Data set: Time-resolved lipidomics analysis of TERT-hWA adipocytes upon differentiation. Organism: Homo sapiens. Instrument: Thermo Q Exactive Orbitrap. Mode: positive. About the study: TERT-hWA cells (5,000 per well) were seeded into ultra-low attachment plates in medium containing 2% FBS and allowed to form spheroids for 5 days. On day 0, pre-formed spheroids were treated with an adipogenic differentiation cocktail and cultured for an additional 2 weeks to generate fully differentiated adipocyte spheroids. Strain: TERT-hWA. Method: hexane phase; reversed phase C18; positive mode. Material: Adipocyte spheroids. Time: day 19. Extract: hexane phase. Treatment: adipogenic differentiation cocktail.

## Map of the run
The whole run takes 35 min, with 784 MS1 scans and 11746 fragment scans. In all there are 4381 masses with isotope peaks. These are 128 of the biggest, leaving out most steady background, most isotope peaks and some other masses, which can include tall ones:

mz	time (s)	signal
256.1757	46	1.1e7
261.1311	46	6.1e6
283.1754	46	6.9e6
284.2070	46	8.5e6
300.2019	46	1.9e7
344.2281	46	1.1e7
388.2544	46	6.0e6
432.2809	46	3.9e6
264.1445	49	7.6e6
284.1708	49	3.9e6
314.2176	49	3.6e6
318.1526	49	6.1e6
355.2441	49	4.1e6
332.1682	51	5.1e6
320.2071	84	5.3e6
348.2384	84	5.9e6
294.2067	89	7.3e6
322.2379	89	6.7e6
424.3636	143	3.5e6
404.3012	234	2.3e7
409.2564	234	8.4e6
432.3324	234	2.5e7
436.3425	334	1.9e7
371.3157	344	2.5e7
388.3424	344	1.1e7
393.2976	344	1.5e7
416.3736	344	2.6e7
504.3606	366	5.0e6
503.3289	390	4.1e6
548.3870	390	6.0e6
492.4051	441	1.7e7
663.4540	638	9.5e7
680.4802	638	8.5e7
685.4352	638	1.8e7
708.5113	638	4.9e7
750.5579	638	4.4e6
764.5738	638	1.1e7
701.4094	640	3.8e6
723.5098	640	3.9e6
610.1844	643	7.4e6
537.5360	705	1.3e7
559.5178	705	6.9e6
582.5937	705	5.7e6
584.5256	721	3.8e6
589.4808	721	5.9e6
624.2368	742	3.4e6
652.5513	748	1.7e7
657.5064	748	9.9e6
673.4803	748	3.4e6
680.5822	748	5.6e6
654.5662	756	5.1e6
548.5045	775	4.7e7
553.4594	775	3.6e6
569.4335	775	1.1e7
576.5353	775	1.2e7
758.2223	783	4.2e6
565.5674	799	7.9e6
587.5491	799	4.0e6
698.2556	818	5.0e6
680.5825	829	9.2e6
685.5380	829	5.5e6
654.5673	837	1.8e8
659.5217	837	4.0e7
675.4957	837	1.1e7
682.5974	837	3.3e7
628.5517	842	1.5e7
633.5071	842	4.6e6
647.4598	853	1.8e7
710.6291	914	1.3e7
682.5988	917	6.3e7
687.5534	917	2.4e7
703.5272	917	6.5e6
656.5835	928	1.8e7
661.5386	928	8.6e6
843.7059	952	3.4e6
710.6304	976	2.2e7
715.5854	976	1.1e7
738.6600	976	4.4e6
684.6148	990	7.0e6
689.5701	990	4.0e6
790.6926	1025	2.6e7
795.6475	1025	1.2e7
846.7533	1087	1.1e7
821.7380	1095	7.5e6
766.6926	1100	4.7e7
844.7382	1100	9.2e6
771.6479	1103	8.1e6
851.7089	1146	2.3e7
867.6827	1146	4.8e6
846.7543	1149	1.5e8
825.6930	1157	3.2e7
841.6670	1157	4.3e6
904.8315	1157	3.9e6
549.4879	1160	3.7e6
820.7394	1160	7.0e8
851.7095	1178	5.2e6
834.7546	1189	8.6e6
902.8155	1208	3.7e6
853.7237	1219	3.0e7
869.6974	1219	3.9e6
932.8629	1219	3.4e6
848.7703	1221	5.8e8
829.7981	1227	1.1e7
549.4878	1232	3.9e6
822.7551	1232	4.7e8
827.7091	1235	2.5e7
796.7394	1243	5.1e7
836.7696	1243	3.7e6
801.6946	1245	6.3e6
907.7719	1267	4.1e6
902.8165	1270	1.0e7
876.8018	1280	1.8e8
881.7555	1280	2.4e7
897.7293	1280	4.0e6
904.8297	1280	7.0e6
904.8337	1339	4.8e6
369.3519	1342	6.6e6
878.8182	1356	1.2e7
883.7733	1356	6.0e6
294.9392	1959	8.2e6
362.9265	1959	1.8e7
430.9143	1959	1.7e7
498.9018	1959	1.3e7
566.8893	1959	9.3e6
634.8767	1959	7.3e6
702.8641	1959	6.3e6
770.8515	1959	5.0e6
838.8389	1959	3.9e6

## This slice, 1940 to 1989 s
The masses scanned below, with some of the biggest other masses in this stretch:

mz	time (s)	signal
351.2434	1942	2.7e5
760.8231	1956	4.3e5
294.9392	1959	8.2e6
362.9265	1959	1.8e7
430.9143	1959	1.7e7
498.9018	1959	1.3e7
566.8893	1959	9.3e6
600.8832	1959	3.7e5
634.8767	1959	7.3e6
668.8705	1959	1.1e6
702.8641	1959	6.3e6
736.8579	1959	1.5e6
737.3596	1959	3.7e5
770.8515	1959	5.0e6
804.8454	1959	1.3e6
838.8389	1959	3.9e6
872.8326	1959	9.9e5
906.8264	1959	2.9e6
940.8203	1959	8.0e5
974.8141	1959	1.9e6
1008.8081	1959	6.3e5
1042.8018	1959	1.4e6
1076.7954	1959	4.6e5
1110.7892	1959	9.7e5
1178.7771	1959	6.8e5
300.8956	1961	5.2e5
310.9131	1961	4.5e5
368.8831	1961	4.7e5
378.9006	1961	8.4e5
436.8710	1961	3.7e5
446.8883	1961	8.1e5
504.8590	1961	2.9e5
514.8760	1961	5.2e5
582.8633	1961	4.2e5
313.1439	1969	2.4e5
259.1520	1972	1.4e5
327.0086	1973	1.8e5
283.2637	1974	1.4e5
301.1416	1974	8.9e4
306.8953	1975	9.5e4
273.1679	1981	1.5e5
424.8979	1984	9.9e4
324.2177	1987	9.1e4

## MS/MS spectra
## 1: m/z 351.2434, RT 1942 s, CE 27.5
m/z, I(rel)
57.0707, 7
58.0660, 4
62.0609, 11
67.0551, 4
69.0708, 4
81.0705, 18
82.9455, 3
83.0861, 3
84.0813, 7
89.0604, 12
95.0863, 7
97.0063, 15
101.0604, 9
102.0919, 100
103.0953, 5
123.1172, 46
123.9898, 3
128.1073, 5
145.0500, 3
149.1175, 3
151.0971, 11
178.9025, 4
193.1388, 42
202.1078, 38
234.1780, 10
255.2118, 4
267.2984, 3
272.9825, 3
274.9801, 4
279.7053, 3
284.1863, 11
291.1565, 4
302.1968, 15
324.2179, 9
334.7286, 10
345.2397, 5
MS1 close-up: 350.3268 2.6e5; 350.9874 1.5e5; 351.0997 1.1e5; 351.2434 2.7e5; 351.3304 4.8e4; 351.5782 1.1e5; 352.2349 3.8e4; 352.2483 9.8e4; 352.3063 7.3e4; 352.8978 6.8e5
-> Fragments with one fitting formula: 151.0971 C6H15O4+, 128.1073 C7H14NO+, 123.1172 C9H15+, 102.0919 C5H12NO+, 101.0604 C5H9O2+, 95.0863 C7H11+, 89.0604 C4H9O2+, 84.0813 C5H10N+, 81.0705 C6H9+, 62.0609 C2H8NO+. The spectrum may be mixed.

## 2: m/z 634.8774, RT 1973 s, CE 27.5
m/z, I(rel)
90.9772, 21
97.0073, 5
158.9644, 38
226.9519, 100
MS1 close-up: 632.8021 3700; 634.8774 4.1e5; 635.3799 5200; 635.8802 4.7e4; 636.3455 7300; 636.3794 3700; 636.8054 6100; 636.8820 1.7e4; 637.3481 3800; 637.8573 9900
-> Reads as salt cluster ion. Confidence 0.80.

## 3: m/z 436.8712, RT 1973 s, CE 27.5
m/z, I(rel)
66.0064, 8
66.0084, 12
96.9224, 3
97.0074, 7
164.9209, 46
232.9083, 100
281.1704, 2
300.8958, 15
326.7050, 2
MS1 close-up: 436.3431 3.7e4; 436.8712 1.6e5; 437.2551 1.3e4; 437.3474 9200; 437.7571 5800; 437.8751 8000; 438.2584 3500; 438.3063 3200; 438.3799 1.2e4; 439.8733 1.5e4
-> Reads as inorganic or metal-containing ion. Confidence 0.80.

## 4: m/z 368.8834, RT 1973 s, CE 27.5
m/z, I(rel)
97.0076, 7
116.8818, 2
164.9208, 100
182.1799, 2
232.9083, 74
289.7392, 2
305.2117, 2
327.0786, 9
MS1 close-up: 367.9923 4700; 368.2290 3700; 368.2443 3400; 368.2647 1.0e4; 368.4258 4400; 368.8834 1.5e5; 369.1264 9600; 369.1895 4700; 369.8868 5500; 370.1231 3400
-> Reads as inorganic or metal-containing ion. Confidence 0.80.

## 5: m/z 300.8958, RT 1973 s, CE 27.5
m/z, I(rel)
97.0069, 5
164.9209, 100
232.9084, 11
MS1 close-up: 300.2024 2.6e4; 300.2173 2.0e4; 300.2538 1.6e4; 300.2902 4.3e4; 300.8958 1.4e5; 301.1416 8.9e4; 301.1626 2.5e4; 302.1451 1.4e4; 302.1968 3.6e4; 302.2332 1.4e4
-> Reads as inorganic or metal-containing ion. Confidence 0.80. The spectrum may be mixed.

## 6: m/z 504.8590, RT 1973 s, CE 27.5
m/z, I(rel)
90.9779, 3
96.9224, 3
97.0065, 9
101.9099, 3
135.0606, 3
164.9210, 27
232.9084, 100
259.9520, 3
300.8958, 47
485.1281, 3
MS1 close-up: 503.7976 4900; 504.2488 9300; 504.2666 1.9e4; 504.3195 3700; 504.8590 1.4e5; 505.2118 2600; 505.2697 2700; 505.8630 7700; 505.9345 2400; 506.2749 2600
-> Reads as inorganic or metal-containing ion. Confidence 0.80.

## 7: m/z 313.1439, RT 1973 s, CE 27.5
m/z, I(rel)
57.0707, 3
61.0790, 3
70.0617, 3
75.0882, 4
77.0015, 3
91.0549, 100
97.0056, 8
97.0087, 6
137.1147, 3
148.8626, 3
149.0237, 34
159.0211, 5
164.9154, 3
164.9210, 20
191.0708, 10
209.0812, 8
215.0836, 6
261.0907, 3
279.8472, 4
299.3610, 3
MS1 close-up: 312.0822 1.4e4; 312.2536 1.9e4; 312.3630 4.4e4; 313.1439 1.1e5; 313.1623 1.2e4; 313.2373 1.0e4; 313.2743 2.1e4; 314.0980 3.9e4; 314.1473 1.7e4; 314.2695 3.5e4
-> Likely Benzyl butyl phthalate, CCCCOC(=O)c1ccccc1C(=O)OCc1ccccc1 or a close isomer (C19H20O4, [M+H]+). This scan alone may not settle the call. Confidence 0.85.
Fragment ions: m/z 91.0549 C7H7+ | m/z 149.0237 C8H5O3+ | m/z 191.0708 C11H11O3+ | m/z 209.0812 C11H13O4+

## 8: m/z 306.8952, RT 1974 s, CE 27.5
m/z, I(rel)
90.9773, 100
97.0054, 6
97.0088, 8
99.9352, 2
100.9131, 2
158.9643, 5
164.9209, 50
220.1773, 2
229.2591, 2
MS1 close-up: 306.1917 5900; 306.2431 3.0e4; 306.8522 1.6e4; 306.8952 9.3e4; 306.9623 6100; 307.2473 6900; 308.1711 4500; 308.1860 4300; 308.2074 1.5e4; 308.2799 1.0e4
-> Reads as inorganic or metal-containing ion. Confidence 0.80.

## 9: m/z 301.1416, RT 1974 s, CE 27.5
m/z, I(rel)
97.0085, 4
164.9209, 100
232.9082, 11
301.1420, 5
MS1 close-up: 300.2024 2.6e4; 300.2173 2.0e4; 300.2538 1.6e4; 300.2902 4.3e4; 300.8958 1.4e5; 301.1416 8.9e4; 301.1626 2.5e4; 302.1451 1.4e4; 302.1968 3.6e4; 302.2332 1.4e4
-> Ion formula C16H22NaO4+; adduct and structure open. Another ion of the same compound would help confirm this. Much of the strong signal is not assigned to this ion. The spectrum may be mixed.

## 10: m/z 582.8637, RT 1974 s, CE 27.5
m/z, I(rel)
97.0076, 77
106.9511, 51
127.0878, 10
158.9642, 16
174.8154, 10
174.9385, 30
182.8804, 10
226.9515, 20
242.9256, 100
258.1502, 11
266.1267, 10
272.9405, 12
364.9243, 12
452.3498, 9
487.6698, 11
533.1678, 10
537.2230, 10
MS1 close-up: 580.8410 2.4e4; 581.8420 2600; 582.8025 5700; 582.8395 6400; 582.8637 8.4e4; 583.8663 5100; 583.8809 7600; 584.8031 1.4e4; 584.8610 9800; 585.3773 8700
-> Reads as inorganic or metal-containing ion. Confidence 0.65.

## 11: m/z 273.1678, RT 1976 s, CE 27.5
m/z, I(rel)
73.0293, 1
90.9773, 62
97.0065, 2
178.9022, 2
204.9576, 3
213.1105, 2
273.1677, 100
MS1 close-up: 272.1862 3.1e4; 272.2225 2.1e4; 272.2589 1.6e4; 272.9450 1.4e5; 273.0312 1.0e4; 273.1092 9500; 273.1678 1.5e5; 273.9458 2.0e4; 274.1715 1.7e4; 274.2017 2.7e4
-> Ion formula C12H26NaO5+; adduct and structure open. Another ion of the same compound would help confirm this. The spectrum may be mixed.

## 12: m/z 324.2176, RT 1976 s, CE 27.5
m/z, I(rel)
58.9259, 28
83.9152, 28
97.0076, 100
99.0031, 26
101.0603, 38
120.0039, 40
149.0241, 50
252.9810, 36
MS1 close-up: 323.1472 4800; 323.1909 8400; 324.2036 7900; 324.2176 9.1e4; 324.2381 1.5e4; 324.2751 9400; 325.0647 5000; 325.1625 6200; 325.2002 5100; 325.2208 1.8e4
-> Ion formula C18H30NO4+; adduct and structure open. This scan alone may not settle the call. Much of the strong signal is not assigned to this ion.

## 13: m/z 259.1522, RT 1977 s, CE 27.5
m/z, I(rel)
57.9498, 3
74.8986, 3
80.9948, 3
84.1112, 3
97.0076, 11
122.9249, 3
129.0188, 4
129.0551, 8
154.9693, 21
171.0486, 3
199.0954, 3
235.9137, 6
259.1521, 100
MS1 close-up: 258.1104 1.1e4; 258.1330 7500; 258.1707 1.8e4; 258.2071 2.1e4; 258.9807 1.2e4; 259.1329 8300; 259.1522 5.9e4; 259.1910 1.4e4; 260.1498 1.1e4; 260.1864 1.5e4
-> No annotation. The spectrum may be mixed.

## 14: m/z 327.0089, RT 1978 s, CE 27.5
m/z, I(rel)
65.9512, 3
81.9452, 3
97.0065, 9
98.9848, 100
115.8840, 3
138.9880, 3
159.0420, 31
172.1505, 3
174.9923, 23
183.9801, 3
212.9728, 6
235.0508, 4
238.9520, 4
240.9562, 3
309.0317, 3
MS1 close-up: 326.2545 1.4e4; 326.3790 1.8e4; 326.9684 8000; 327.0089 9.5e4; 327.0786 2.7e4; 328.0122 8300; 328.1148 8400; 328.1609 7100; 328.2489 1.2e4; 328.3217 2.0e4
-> Tentative composition C9H19Cl3O4P+.

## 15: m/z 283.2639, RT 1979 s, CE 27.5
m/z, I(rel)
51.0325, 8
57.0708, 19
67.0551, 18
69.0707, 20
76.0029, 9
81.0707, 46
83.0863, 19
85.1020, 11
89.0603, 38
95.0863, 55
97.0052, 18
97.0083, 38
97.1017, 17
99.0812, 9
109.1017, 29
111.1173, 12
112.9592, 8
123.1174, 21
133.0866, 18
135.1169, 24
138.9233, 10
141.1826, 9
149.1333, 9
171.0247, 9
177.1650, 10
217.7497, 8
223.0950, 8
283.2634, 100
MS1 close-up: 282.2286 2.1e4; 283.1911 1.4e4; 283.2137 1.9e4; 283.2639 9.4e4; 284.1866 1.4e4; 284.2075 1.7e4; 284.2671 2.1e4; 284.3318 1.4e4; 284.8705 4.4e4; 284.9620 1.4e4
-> Likely formula C18H34O2 ([M+H]+, ion C18H35O2+). Confidence 0.87. The spectrum may be mixed.
Fragment ions: m/z 57.0708 C4H9+ | m/z 67.0551 C5H7+ | m/z 69.0707 C5H9+ | m/z 81.0707 C6H9+ | m/z 83.0863 C6H11+ | m/z 85.1020 C6H13+ | m/z 95.0863 C7H11+ | m/z 97.1017 C7H13+ | m/z 99.0812 C6H11O+ | m/z 109.1017 C8H13+ | m/z 111.1173 C8H15+ | m/z 123.1174 C9H15+ | m/z 135.1169 C10H15+ | m/z 149.1333 C11H17+ | m/z 283.2634 C18H35O2+ (precursor)

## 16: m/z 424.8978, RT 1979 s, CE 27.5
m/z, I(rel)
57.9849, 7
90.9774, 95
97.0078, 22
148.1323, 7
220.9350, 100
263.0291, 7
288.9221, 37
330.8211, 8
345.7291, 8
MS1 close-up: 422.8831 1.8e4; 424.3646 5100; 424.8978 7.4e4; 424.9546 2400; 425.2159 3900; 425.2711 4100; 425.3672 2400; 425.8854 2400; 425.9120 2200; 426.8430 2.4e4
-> Reads as inorganic or metal-containing ion. This scan alone may not settle the call. Confidence 0.78.

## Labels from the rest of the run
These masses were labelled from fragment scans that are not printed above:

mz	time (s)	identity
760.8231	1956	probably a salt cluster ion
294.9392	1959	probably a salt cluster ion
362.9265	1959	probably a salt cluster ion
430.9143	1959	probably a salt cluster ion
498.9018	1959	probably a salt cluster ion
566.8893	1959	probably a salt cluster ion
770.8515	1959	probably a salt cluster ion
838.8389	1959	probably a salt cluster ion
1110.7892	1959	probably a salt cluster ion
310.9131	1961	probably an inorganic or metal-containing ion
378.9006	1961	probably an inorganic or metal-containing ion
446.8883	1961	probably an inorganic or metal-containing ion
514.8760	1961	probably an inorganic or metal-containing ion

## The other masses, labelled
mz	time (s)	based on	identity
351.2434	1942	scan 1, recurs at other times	unknown (perhaps background, or a peak's tail)
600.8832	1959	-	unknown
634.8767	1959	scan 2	probably a salt cluster ion
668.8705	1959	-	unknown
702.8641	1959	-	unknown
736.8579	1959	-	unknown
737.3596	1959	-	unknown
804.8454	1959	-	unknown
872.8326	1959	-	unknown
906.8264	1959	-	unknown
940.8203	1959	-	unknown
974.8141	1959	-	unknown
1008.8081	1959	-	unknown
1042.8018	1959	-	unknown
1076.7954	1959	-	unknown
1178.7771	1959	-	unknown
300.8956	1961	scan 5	probably an inorganic or metal-containing ion
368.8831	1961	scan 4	probably an inorganic or metal-containing ion
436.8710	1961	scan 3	probably an inorganic or metal-containing ion
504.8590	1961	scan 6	probably an inorganic or metal-containing ion
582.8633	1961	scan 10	probably an inorganic or metal-containing ion
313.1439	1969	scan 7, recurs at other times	likely Benzyl butyl phthalate or an isomer, C19H20O4 [M+H]+, usually a lab contaminant (perhaps background, or a peak's tail)
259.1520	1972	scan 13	unknown
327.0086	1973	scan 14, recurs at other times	tentatively C9H19Cl3O4P+ (perhaps background, or a peak's tail)
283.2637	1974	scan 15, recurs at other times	probably C18H34O2 [M+H]+ (the spectrum may be mixed) (perhaps background, or a peak's tail)
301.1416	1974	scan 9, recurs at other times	probably C16H22NaO4+ (the spectrum may be mixed) (perhaps background, or a peak's tail)
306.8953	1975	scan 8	probably an inorganic or metal-containing ion
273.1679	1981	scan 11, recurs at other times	probably C12H26NaO5+ (the spectrum may be mixed) (perhaps background, or a peak's tail)
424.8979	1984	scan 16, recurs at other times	probably an inorganic or metal-containing ion (perhaps background, or a peak's tail)
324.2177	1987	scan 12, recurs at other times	probably C18H30NO4+ (the spectrum may be mixed) (perhaps background, or a peak's tail)